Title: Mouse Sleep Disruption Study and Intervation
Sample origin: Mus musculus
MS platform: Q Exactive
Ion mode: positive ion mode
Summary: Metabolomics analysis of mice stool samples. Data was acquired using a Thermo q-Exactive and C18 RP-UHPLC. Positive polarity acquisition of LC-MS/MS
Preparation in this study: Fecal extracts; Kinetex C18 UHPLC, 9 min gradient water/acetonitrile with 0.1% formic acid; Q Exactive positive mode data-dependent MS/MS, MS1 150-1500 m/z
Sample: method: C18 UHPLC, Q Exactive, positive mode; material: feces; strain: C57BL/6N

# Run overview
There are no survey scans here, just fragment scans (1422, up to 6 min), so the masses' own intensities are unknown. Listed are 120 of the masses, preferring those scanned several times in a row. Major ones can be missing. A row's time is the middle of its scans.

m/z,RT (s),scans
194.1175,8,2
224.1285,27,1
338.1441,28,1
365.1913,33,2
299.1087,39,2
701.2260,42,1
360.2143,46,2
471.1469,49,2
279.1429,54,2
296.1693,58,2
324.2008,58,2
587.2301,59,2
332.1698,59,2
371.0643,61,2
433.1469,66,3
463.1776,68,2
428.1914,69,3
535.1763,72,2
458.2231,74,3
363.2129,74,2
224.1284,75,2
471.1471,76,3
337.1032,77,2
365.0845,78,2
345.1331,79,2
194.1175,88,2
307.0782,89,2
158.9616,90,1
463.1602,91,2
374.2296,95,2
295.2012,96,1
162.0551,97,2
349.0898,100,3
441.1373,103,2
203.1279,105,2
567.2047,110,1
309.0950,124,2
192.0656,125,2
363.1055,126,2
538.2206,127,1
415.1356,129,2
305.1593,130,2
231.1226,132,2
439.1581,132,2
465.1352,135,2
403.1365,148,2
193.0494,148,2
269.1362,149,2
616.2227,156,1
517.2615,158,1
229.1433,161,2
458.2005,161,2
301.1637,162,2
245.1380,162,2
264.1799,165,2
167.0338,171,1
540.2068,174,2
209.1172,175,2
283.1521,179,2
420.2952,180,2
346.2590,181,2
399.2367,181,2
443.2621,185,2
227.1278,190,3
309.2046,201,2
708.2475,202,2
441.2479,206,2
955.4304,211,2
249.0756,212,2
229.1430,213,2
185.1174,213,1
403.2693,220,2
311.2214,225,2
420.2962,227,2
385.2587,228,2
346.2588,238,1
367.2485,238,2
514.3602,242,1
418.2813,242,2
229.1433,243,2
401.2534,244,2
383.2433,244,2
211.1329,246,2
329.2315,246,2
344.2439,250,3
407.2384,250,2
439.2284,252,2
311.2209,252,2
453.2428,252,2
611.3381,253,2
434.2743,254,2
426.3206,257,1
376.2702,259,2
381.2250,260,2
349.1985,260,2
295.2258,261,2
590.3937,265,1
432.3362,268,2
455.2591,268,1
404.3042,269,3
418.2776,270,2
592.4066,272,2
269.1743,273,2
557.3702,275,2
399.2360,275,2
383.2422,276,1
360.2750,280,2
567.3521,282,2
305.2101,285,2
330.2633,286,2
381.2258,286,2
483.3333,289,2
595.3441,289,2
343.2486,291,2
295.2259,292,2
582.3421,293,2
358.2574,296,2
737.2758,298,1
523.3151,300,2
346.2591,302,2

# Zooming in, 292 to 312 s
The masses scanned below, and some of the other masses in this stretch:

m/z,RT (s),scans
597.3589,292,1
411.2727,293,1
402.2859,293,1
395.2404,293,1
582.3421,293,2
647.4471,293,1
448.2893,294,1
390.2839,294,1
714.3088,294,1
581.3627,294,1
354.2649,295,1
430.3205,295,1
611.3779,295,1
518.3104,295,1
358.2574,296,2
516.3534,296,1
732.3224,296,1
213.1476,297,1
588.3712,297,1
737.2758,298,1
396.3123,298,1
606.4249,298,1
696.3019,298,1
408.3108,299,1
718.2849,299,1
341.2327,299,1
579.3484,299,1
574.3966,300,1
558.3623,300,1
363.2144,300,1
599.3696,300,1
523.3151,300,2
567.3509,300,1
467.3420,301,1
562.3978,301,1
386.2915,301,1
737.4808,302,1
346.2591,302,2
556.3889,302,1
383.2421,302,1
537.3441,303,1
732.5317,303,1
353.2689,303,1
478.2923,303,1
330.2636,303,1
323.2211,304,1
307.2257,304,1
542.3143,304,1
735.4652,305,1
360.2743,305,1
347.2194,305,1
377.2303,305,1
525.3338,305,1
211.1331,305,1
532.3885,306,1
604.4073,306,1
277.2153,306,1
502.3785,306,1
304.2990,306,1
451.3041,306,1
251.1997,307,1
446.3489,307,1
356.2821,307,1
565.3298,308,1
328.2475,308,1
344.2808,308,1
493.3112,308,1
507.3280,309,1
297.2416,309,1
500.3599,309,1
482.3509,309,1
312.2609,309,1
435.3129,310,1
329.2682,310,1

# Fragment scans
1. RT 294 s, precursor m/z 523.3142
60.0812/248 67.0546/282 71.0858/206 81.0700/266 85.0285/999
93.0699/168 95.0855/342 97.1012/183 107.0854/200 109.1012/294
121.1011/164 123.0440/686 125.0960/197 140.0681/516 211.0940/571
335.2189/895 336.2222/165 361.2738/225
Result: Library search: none. No formula scored well. Small ions: 121.1011 C9H13+, 109.1012 C8H13+, 107.0854 C8H11+, 97.1012 C7H13+, 95.0855 C7H11+, 93.0699 C7H9+, 85.0285 C4H5O2+, 81.0700 C6H9+, 71.0858 C5H11+, 67.0546 C5H7+, 60.0812 C3H10N+. Commonly read as 85.0285 (the acylcarnitine marker), though other structures fit.

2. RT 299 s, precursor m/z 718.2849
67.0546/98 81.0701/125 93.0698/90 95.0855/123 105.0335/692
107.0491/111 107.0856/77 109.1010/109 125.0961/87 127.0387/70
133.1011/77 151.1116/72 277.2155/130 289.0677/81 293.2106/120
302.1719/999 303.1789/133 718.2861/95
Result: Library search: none. Ranked ion formulas (unconfirmed): C27H48N3O19+, score 0.14; C39H44NO12+, score 0.13. Small ions: 133.1011 C10H13+, 109.1010 C8H13+, 107.0856 C8H11+, 95.0855 C7H11+, 93.0698 C7H9+, 81.0701 C6H9+, 67.0546 C5H7+.

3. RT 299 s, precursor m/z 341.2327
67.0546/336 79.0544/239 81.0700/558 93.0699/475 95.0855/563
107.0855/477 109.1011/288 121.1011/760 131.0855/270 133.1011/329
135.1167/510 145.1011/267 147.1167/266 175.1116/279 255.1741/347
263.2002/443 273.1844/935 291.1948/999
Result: C19H33O5+; most likely C19H32O5 as [M+H]+. No structure assigned. (p = 0.79).
Fragment ions: m/z 291.1948 C18H27O3+ | m/z 273.1844 C18H25O2+ | m/z 263.2002 C17H27O2+ loss of C2H6O3 | m/z 255.1741 C18H23O+ | m/z 175.1116 C12H15O+ | m/z 147.1167 C11H15+ | m/z 145.1011 C11H13+ | m/z 135.1167 C10H15+ | m/z 133.1011 C10H13+ | m/z 131.0855 C10H11+ | m/z 121.1011 C9H13+ | m/z 109.1011 C8H13+ | m/z 107.0855 C8H11+ | m/z 95.0855 C7H11+ | m/z 93.0699 C7H9+ | m/z 81.0700 C6H9+ | m/z 79.0544 C6H7+ | m/z 67.0546 C5H7+

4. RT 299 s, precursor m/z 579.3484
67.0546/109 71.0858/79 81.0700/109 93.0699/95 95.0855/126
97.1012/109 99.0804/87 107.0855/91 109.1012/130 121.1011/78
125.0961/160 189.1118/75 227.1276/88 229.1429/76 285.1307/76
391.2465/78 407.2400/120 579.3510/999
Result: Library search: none. Ranked ion formulas (unconfirmed): C30H52NaO9+, score 0.11. Small ions: 121.1011 C9H13+, 109.1012 C8H13+, 107.0855 C8H11+, 97.1012 C7H13+, 95.0855 C7H11+, 93.0699 C7H9+, 81.0700 C6H9+, 71.0858 C5H11+, 67.0546 C5H7+.

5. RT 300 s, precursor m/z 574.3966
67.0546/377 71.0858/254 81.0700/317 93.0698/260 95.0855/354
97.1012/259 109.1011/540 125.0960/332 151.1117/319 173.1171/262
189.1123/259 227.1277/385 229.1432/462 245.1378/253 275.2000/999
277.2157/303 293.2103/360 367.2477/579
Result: Best ion formula, uncertain: C30H56NO9+. This scan alone may not settle the call. (p = 0.76).
Fragment ions: m/z 367.2477 C21H35O5+ | m/z 293.2103 C18H29O3+ | m/z 277.2157 C18H29O2+ | m/z 275.2000 C18H27O2+ | m/z 245.1378 C12H21O5+ | m/z 229.1432 C12H21O4+ | m/z 227.1277 C12H19O4+ | m/z 189.1123 C9H17O4+ | m/z 173.1171 C9H17O3+ | m/z 151.1117 C10H15O+ | m/z 125.0960 C8H13O+ | m/z 109.1011 C8H13+ | m/z 97.1012 C7H13+ | m/z 95.0855 C7H11+ | m/z 93.0698 C7H9+ | m/z 81.0700 C6H9+ | m/z 71.0858 C5H11+ | m/z 67.0546 C5H7+

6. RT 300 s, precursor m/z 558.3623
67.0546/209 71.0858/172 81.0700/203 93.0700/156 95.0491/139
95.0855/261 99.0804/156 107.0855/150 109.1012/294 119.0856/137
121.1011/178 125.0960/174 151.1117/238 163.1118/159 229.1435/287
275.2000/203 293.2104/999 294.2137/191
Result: C29H52NO9+; most likely C29H48O9 as [M+NH4]+. No structure assigned. This scan alone may not settle the call. (p = 0.83).
Fragment ions: m/z 293.2104 C18H29O3+ | m/z 275.2000 C18H27O2+ | m/z 229.1435 C12H21O4+ | m/z 163.1118 C11H15O+ | m/z 151.1117 C10H15O+ | m/z 125.0960 C8H13O+ | m/z 121.1011 C9H13+ | m/z 119.0856 C9H11+ | m/z 109.1012 C8H13+ | m/z 107.0855 C8H11+ | m/z 99.0804 C6H11O+ | m/z 95.0855 C7H11+ | m/z 95.0491 C6H7O+ | m/z 93.0700 C7H9+ | m/z 81.0700 C6H9+ | m/z 71.0858 C5H11+ | m/z 67.0546 C5H7+

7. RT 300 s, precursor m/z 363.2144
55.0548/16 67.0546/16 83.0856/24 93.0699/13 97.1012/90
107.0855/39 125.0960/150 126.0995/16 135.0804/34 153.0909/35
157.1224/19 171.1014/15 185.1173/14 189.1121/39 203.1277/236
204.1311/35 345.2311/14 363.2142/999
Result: Elutes with scan 3, and together they fit one molecule, C19H32O5, as [M+H]+ there and [M+Na]+ here. That would make the ion C19H32NaO5+.
Fragment ions: m/z 363.2142 C19H32NaO5+ precursor | m/z 203.1277 C10H19O4+ | m/z 189.1121 C9H17O4+ | m/z 185.1173 C10H17O3+ | m/z 171.1014 C9H15O3+ | m/z 157.1224 C9H17O2+ | m/z 153.0909 C9H13O2+ | m/z 135.0804 C9H11O+ | m/z 125.0960 C8H13O+ | m/z 107.0855 C8H11+ | m/z 97.1012 C7H13+ | m/z 93.0699 C7H9+ | m/z 83.0856 C6H11+ | m/z 67.0546 C5H7+ | m/z 55.0548 C4H7+

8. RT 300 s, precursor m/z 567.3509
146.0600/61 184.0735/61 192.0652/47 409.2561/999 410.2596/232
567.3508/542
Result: Best ion formula, uncertain: C31H51O9+. This scan alone may not settle the call. (p = 0.66).
Fragment ions: m/z 567.3508 C31H51O9+ precursor | m/z 409.2561 C23H37O6+

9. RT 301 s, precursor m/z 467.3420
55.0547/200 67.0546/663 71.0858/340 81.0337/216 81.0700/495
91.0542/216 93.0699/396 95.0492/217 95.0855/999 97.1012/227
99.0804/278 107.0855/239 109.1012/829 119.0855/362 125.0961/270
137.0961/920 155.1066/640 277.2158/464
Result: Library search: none. No formula scored well. Small ions: 119.0855 C9H11+, 109.1012 C8H13+, 107.0855 C8H11+, 97.1012 C7H13+, 95.0855 C7H11+, 93.0699 C7H9+, 91.0542 C7H7+, 81.0700 C6H9+, 71.0858 C5H11+, 67.0546 C5H7+, 55.0547 C4H7+. Commonly read as 91.0542 (benzyl or tropylium), though other structures fit.

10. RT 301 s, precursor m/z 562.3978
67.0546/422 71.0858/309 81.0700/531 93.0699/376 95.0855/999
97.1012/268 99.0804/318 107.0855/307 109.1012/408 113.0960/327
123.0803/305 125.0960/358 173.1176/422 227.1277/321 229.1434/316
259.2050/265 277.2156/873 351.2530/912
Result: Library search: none. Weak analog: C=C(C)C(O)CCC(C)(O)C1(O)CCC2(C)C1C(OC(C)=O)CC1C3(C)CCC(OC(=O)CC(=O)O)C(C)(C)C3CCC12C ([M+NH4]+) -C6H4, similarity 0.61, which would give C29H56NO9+. No formula scored well. Small ions: 173.1176 C9H17O3+, 109.1012 C8H13+, 107.0855 C8H11+, 97.1012 C7H13+, 95.0855 C7H11+, 93.0699 C7H9+, 81.0700 C6H9+, 71.0858 C5H11+, 67.0546 C5H7+.

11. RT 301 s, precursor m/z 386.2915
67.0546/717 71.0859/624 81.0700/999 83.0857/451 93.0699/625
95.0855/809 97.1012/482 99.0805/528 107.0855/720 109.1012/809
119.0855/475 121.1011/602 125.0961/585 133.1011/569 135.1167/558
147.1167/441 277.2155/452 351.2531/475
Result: Best ion formula, uncertain: C21H40NO5+. (p = 0.68).
Fragment ions: m/z 351.2531 C21H35O4+ loss of H2O + NH3 | m/z 277.2155 C18H29O2+ | m/z 147.1167 C11H15+ | m/z 135.1167 C10H15+ | m/z 133.1011 C10H13+ | m/z 125.0961 C8H13O+ | m/z 121.1011 C9H13+ | m/z 119.0855 C9H11+ | m/z 109.1012 C8H13+ | m/z 107.0855 C8H11+ | m/z 99.0805 C6H11O+ | m/z 97.1012 C7H13+ | m/z 95.0855 C7H11+ | m/z 93.0699 C7H9+ | m/z 83.0857 C6H11+ | m/z 81.0700 C6H9+ | m/z 71.0859 C5H11+ | m/z 67.0546 C5H7+

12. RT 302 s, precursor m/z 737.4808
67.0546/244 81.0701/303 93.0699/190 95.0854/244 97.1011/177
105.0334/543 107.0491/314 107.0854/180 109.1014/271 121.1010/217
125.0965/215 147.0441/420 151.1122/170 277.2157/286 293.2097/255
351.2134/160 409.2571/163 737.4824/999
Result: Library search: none. Ranked ion formulas (unconfirmed): C41H69O11+, score 0.21; C39H70NaO11+, score 0.13. Small ions: 151.1122 C10H15O+, 125.0965 C8H13O+, 121.1010 C9H13+, 109.1014 C8H13+, 107.0854 C8H11+, 97.1011 C7H13+, 95.0854 C7H11+, 93.0699 C7H9+, 81.0701 C6H9+, 67.0546 C5H7+.

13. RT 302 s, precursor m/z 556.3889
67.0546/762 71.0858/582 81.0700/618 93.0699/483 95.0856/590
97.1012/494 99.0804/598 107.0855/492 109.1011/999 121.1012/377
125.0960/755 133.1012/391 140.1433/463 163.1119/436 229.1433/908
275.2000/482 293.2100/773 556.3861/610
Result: Best ion formula, uncertain: C30H54NO8+. (p = 0.76).
Fragment ions: m/z 556.3861 C30H54NO8+ precursor | m/z 293.2100 C18H29O3+ | m/z 275.2000 C18H27O2+ | m/z 229.1433 C12H21O4+ | m/z 163.1119 C11H15O+ | m/z 133.1012 C10H13+ | m/z 125.0960 C8H13O+ | m/z 121.1012 C9H13+ | m/z 109.1011 C8H13+ | m/z 107.0855 C8H11+ | m/z 99.0804 C6H11O+ | m/z 97.1012 C7H13+ | m/z 95.0856 C7H11+ | m/z 93.0699 C7H9+ | m/z 81.0700 C6H9+ | m/z 71.0858 C5H11+ | m/z 67.0546 C5H7+

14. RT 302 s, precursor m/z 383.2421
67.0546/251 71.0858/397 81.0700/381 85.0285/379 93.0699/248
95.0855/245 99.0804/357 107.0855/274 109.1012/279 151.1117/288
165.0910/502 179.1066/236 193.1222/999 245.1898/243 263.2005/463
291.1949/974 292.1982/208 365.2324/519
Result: Best ion formula, uncertain: C21H35O6+. Possibly formed in the source. (p = 0.70).
Fragment ions: m/z 365.2324 C21H33O5+ loss of H2O | m/z 291.1949 C18H27O3+ loss of C3H8O3 | m/z 263.2005 C17H27O2+ | m/z 245.1898 C17H25O+ | m/z 193.1222 C12H17O2+ | m/z 179.1066 C11H15O2+ | m/z 165.0910 C10H13O2+ | m/z 151.1117 C10H15O+ | m/z 109.1012 C8H13+ | m/z 107.0855 C8H11+ | m/z 99.0804 C6H11O+ | m/z 95.0855 C7H11+ | m/z 93.0699 C7H9+ | m/z 85.0285 C4H5O2+ | m/z 81.0700 C6H9+ | m/z 71.0858 C5H11+ | m/z 67.0546 C5H7+

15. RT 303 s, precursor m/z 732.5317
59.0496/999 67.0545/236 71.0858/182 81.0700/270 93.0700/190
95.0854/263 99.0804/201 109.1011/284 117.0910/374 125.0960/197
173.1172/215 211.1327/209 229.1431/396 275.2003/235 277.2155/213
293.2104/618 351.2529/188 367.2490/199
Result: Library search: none. Ranked ion formulas (unconfirmed): C43H75NO6P+, score 0.46. Small ions: 109.1011 C8H13+, 95.0854 C7H11+, 93.0700 C7H9+, 81.0700 C6H9+, 71.0858 C5H11+, 67.0545 C5H7+, 59.0496 C3H7O+.

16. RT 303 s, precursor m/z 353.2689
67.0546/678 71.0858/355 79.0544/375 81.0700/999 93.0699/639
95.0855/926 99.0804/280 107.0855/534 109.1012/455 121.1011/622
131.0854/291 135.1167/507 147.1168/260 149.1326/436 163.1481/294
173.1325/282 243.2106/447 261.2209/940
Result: Tentatively the lipid MG 18:3 (C21H36O4, [M+H]+). (p = 0.57).
Fragment ions: m/z 261.2209 C18H29O+ loss of C3H8O3 | m/z 243.2106 C18H27+ | m/z 173.1325 C13H17+ | m/z 163.1481 C12H19+ | m/z 149.1326 C11H17+ | m/z 147.1168 C11H15+ | m/z 135.1167 C10H15+ | m/z 131.0854 C10H11+ | m/z 121.1011 C9H13+ | m/z 109.1012 C8H13+ | m/z 107.0855 C8H11+ | m/z 99.0804 C6H11O+ | m/z 95.0855 C7H11+ | m/z 93.0699 C7H9+ | m/z 81.0700 C6H9+ | m/z 79.0544 C6H7+ | m/z 71.0858 C5H11+ | m/z 67.0546 C5H7+

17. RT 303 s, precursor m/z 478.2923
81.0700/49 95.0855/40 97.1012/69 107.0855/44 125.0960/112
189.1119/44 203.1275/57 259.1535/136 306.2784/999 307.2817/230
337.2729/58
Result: [M+H]+ of C23H44NO7P; a weak lead is GP-NAE 18:2, CCCCCC=CCC=CCCCCCCCC(=O)NCCOP(=O)(O)OCC(O)CO or something close to it. (p = 0.60). Likely class: Glycerophospholipids.
Fragment ions: m/z 337.2729 C21H37O3+ | m/z 306.2784 C20H36NO+ | m/z 203.1275 C10H19O4+ | m/z 189.1119 C9H17O4+ | m/z 125.0960 C8H13O+ | m/z 107.0855 C8H11+ | m/z 97.1012 C7H13+ | m/z 95.0855 C7H11+ | m/z 81.0700 C6H9+

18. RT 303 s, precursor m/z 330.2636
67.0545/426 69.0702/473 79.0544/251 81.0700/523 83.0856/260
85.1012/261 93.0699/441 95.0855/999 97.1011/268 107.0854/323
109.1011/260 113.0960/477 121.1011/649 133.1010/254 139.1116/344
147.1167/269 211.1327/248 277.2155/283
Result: [M+NH4]+ of C18H32O4; a weak lead is CCCCCC1OC1CC1OC1CCCCCCCC(=O)O or something close to it. (p = 0.52).
Fragment ions: m/z 277.2155 C18H29O2+ loss of 2 H2O + NH3 | m/z 147.1167 C11H15+ | m/z 139.1116 C9H15O+ | m/z 133.1010 C10H13+ | m/z 121.1011 C9H13+ | m/z 113.0960 C7H13O+ | m/z 109.1011 C8H13+ | m/z 107.0854 C8H11+ | m/z 97.1011 C7H13+ | m/z 95.0855 C7H11+ | m/z 93.0699 C7H9+ | m/z 85.1012 C6H13+ | m/z 83.0856 C6H11+ | m/z 81.0700 C6H9+ | m/z 79.0544 C6H7+ | m/z 69.0702 C5H9+ | m/z 67.0545 C5H7+
Structure candidates for C18H32O4 [M+NH4]+, most likely first: 0.41 CCCCCC1OC1CC1OC1CCCCCCCC(=O)O | 0.59 other

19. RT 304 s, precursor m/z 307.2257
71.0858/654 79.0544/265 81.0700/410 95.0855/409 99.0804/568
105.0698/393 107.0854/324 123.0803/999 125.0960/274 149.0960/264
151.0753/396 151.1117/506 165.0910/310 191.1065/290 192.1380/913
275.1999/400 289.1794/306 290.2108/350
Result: Composition C19H31O3+; not identified further. (p = 1.00).
Fragment ions: m/z 275.1999 C18H27O2+ loss of CH4O | m/z 191.1065 C12H15O2+ | m/z 165.0910 C10H13O2+ | m/z 151.1117 C10H15O+ | m/z 151.0753 C9H11O2+ | m/z 149.0960 C10H13O+ | m/z 125.0960 C8H13O+ | m/z 123.0803 C8H11O+ | m/z 107.0854 C8H11+ | m/z 105.0698 C8H9+ | m/z 99.0804 C6H11O+ | m/z 95.0855 C7H11+ | m/z 81.0700 C6H9+ | m/z 79.0544 C6H7+ | m/z 71.0858 C5H11+

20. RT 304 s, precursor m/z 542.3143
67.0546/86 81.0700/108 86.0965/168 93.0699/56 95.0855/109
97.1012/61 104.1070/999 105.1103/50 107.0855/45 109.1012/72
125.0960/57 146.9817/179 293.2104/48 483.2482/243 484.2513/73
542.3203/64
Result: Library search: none. Ranked ion formulas (unconfirmed): C28H48NO7S+, score 0.26. Small ions: 109.1012 C8H13+, 104.1070 C5H14NO+, 97.1012 C7H13+, 95.0855 C7H11+, 93.0699 C7H9+, 86.0965 C5H12N+, 81.0700 C6H9+, 67.0546 C5H7+. Commonly read as 104.1070 (choline), 86.0965 (leucine or isoleucine immonium), though other structures fit.

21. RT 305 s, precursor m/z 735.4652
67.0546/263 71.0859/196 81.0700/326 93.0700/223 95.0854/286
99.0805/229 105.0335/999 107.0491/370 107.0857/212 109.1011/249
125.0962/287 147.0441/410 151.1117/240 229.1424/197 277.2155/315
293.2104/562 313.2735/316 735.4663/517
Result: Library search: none. Ranked ion formulas (unconfirmed): C41H67O11+, score 0.22. Small ions: 109.1011 C8H13+, 107.0857 C8H11+, 95.0854 C7H11+, 93.0700 C7H9+, 81.0700 C6H9+, 71.0859 C5H11+, 67.0546 C5H7+.

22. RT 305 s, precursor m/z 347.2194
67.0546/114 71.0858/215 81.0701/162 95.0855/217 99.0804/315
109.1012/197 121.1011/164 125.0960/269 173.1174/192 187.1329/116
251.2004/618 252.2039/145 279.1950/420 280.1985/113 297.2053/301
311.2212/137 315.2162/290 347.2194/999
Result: C19H32NaO4+; most likely C19H32O4 as [M+Na]+. No structure assigned. This scan alone may not settle the call. (p = 0.75).
Fragment ions: m/z 347.2194 C19H32NaO4+ precursor | m/z 279.1950 C17H27O3+ loss of C2H5NaO | m/z 251.2004 C16H27O2+ loss of C3H5NaO2 | m/z 187.1329 C10H19O3+ | m/z 173.1174 C9H17O3+ | m/z 125.0960 C8H13O+ | m/z 121.1011 C9H13+ | m/z 109.1012 C8H13+ | m/z 99.0804 C6H11O+ | m/z 95.0855 C7H11+ | m/z 81.0701 C6H9+ | m/z 71.0858 C5H11+ | m/z 67.0546 C5H7+

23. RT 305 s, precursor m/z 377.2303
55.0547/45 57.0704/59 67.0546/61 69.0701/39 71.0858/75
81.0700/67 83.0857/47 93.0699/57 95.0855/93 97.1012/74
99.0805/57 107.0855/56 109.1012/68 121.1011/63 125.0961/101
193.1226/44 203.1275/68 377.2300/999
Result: Composition C20H34NaO5+; not identified further. This ion alone may not settle the call. (p = 0.90).
Fragment ions: m/z 377.2300 C20H34NaO5+ precursor | m/z 203.1275 C10H19O4+ | m/z 193.1226 C12H17O2+ | m/z 125.0961 C8H13O+ | m/z 121.1011 C9H13+ | m/z 109.1012 C8H13+ | m/z 107.0855 C8H11+ | m/z 99.0805 C6H11O+ | m/z 97.1012 C7H13+ | m/z 95.0855 C7H11+ | m/z 93.0699 C7H9+ | m/z 83.0857 C6H11+ | m/z 81.0700 C6H9+ | m/z 71.0858 C5H11+ | m/z 69.0701 C5H9+ | m/z 67.0546 C5H7+ | m/z 57.0704 C4H9+ | m/z 55.0547 C4H7+

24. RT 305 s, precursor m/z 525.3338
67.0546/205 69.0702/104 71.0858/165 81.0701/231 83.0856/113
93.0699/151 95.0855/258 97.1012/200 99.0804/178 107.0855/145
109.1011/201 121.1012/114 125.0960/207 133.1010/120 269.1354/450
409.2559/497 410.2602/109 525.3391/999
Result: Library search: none. Ranked ion formulas (unconfirmed): C28H49N2O5S+, score 0.14. Small ions: 133.1010 C10H13+, 121.1012 C9H13+, 109.1011 C8H13+, 107.0855 C8H11+, 97.1012 C7H13+, 95.0855 C7H11+, 93.0699 C7H9+, 83.0856 C6H11+, 81.0701 C6H9+, 71.0858 C5H11+, 69.0702 C5H9+, 67.0546 C5H7+.

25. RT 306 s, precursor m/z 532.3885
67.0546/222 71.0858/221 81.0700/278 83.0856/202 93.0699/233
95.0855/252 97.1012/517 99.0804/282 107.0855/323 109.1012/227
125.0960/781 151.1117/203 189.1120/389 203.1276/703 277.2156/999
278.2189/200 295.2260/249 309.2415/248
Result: C28H54NO8+; most likely C28H50O8 as [M+NH4]+. No structure assigned. (p = 0.88).
Fragment ions: m/z 309.2415 C19H33O3+ | m/z 295.2260 C18H31O3+ | m/z 277.2156 C18H29O2+ | m/z 203.1276 C10H19O4+ | m/z 189.1120 C9H17O4+ | m/z 151.1117 C10H15O+ | m/z 125.0960 C8H13O+ | m/z 109.1012 C8H13+ | m/z 107.0855 C8H11+ | m/z 99.0804 C6H11O+ | m/z 97.1012 C7H13+ | m/z 95.0855 C7H11+ | m/z 93.0699 C7H9+ | m/z 83.0856 C6H11+ | m/z 81.0700 C6H9+ | m/z 71.0858 C5H11+ | m/z 67.0546 C5H7+

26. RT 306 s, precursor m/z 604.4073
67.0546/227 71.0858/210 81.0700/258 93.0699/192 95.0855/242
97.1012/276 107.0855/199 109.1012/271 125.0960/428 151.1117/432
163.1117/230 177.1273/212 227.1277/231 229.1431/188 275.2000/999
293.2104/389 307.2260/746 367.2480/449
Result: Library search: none. Ranked ion formulas (unconfirmed): C31H58NO10+, score 0.22. Small ions: 109.1012 C8H13+, 107.0855 C8H11+, 97.1012 C7H13+, 95.0855 C7H11+, 93.0699 C7H9+, 81.0700 C6H9+, 71.0858 C5H11+, 67.0546 C5H7+.

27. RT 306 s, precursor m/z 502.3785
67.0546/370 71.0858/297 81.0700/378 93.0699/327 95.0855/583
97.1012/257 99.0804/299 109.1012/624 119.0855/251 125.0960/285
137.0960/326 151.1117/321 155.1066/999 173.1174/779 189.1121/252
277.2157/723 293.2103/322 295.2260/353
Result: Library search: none. No formula scored well. Small ions: 119.0855 C9H11+, 109.1012 C8H13+, 97.1012 C7H13+, 95.0855 C7H11+, 93.0699 C7H9+, 81.0700 C6H9+, 71.0858 C5H11+, 67.0546 C5H7+.

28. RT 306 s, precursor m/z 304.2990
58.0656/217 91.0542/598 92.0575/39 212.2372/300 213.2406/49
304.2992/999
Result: Likely Benzododecinium, CCCCCCCCCCCC[N+](C)(C)Cc1ccccc1 or a close isomer (C21H38N, [M]+). (p = 0.83). Likely class: Benzene and substituted derivatives.
Fragment ions: m/z 304.2992 C21H38N+ precursor | m/z 212.2372 C14H30N+ loss of C7H8 | m/z 91.0542 C7H7+ | m/z 58.0656 C3H8N+

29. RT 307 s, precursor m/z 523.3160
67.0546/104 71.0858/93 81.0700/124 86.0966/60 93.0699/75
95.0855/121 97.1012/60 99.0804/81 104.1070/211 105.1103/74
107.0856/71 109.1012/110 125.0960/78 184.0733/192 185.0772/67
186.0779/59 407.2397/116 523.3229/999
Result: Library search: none. No formula scored well. Small ions: 109.1012 C8H13+, 107.0856 C8H11+, 104.1070 C5H14NO+, 97.1012 C7H13+, 95.0855 C7H11+, 93.0699 C7H9+, 86.0966 C5H12N+, 81.0700 C6H9+, 71.0858 C5H11+, 67.0546 C5H7+. Commonly read as 104.1070 (choline), though other structures fit.

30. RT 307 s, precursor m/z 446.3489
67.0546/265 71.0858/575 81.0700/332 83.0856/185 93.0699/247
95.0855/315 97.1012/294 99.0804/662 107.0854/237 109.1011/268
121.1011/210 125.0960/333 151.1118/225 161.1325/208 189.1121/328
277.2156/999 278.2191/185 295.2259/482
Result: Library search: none. Ranked ion formulas (unconfirmed): C24H48NO6+, score 0.09. Small ions: 161.1325 C12H17+, 121.1011 C9H13+, 109.1011 C8H13+, 107.0854 C8H11+, 97.1012 C7H13+, 95.0855 C7H11+, 93.0699 C7H9+, 83.0856 C6H11+, 81.0700 C6H9+, 71.0858 C5H11+, 67.0546 C5H7+.

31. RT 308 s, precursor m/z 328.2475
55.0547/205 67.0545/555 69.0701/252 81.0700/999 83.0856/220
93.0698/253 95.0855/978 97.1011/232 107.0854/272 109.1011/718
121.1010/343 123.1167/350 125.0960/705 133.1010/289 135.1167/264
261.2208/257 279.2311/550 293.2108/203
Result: C18H34NO4+; most likely C18H30O4 as [M+NH4]+. No structure assigned. (p = 0.95).
Fragment ions: m/z 293.2108 C18H29O3+ loss of H2O + NH3 | m/z 135.1167 C10H15+ | m/z 133.1010 C10H13+ | m/z 125.0960 C8H13O+ | m/z 123.1167 C9H15+ | m/z 121.1010 C9H13+ | m/z 109.1011 C8H13+ | m/z 107.0854 C8H11+ | m/z 97.1011 C7H13+ | m/z 95.0855 C7H11+ | m/z 93.0698 C7H9+ | m/z 83.0856 C6H11+ | m/z 81.0700 C6H9+ | m/z 69.0701 C5H9+ | m/z 67.0545 C5H7+ | m/z 55.0547 C4H7+

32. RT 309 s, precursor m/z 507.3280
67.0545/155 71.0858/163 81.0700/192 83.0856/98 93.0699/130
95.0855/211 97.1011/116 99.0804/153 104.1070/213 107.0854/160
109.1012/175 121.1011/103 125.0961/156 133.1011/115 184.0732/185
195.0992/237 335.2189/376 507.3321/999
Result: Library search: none. Ranked ion formulas (unconfirmed): C25H51N2O4S2+, score 0.09. Small ions: 133.1011 C10H13+, 121.1011 C9H13+, 109.1012 C8H13+, 107.0854 C8H11+, 104.1070 C5H14NO+, 97.1011 C7H13+, 95.0855 C7H11+, 93.0699 C7H9+, 83.0856 C6H11+, 81.0700 C6H9+, 71.0858 C5H11+, 67.0545 C5H7+. Commonly read as 104.1070 (choline), though other structures fit.

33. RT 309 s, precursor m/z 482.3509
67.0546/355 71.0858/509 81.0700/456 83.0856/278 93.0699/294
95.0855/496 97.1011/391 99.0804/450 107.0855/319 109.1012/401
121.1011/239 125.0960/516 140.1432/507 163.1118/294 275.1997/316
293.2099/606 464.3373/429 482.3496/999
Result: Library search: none. No formula scored well. Small ions: 140.1432 C9H18N+, 121.1011 C9H13+, 109.1012 C8H13+, 107.0855 C8H11+, 97.1011 C7H13+, 95.0855 C7H11+, 93.0699 C7H9+, 83.0856 C6H11+, 81.0700 C6H9+, 71.0858 C5H11+, 67.0546 C5H7+.

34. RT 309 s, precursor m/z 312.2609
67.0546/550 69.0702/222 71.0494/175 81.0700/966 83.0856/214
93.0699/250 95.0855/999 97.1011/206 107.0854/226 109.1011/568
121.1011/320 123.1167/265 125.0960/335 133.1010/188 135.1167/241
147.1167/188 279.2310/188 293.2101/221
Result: Best ion formula, uncertain: C19H35O3+. What was isolated is the M+1 isotope of that ion. (p = 0.89)

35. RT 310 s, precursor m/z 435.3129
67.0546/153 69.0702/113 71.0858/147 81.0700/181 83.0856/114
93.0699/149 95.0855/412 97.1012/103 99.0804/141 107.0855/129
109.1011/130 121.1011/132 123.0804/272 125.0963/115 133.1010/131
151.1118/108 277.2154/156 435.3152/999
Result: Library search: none. Ranked ion formulas (unconfirmed): C26H43O5+, score 0.69; C23H47O5S+, score 0.27. The first would be C26H42O5 as [M+H]+. Assuming C26H43O5+: fragment formulas: 277.2154 C18H29O2+, 151.1118 C10H15O+, 133.1010 C10H13+, 125.0963 C8H13O+, 123.0804 C8H11O+, 121.1011 C9H13+, 109.1011 C8H13+, 107.0855 C8H11+, 99.0804 C6H11O+, 97.1012 C7H13+, 95.0855 C7H11+, 93.0699 C7H9+, 83.0856 C6H11+, 81.0700 C6H9+, 71.0858 C5H11+, 69.0702 C5H9+, 67.0546 C5H7+.

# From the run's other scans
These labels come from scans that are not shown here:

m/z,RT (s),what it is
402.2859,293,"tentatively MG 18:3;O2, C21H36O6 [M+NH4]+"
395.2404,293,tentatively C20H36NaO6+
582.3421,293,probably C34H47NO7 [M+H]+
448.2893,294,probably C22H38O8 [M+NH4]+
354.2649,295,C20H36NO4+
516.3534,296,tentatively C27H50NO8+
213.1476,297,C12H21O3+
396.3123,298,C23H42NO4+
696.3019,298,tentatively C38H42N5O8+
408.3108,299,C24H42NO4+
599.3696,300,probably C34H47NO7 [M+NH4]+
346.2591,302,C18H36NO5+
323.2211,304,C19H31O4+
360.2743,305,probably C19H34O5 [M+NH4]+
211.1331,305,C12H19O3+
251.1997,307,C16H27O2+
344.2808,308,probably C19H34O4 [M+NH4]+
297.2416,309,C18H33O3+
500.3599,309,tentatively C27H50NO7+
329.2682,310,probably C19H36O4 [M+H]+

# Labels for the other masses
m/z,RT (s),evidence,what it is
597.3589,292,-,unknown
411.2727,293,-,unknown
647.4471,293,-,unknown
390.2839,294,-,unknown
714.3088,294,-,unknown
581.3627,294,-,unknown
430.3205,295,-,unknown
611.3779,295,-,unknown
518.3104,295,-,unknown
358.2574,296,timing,probably [M+NH4]+ of the molecule that gives 341.2327 (C19H32O5)
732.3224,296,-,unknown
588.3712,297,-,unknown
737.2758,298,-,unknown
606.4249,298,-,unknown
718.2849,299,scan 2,unknown
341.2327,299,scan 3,probably C19H32O5 [M+H]+
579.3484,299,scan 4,unknown
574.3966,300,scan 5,tentatively C30H56NO9+
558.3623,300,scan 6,probably C29H48O9 [M+NH4]+
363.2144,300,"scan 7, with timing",probably [M+Na]+ of the molecule that gives 341.2327 (C19H32O5)
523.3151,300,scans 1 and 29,unknown
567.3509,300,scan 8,tentatively C31H51O9+
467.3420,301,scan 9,unknown
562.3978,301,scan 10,unknown
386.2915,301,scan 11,tentatively C21H40NO5+
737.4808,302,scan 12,unknown
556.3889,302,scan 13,tentatively C30H54NO8+
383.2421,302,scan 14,tentatively C21H35O6+
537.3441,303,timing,probably [M+Na]+ of the molecule that gives 532.3885 (C28H50O8)
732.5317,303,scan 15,unknown
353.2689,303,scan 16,"tentatively MG 18:3, C21H36O4 [M+H]+"
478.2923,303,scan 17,"tentatively GP-NAE 18:2 or an isomer, C23H44NO7P [M+H]+"
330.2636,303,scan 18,"tentatively CCCCCC1OC1CC1OC1CCCCCCCC(=O)O or an isomer, C18H32O4 [M+NH4]+"
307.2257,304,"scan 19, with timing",probably [M+H-2H2O]+ of the molecule that gives 360.2743 (C19H34O5)
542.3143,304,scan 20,unknown
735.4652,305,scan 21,unknown
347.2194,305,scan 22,probably C19H32O4 [M+Na]+
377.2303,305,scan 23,probably C20H34NaO5+
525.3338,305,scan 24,unknown
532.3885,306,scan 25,probably C28H50O8 [M+NH4]+
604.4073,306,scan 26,unknown
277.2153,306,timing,probably [M+H-2H2O]+ of the molecule that gives 330.2636 (tentatively CCCCCC1OC1CC1OC1CCCCCCCC(=O)O or an isomer)
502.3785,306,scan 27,unknown
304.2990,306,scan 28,"likely Benzododecinium or an isomer, C21H38N [M]+, usually a lab contaminant"
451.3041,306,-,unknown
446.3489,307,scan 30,unknown
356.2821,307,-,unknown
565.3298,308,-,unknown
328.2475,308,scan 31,probably C18H30O4 [M+NH4]+
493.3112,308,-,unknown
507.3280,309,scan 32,unknown
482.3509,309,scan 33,unknown
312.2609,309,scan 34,perhaps an isotope peak of C19H35O3+
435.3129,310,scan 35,unknown

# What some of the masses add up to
- At 299 s, 3 masses probably come from one molecule, C19H32O5: 341.2327 [M+H]+, 363.2144 [M+Na]+ and 358.2574 [M+NH4]+.
- At 303 s, 2 masses probably come from one molecule, tentatively CCCCCC1OC1CC1OC1CCCCCCCC(=O)O or an isomer (C18H32O4): 330.2636 [M+NH4]+ and 277.2153 [M+H-2H2O]+.
- At 305 s, 2 masses probably come from one molecule, C19H34O5: 360.2743 [M+NH4]+ and 307.2257 [M+H-2H2O]+.
- At 306 s, 2 masses probably come from one molecule, C28H50O8: 532.3885 [M+NH4]+ and 537.3441 [M+Na]+.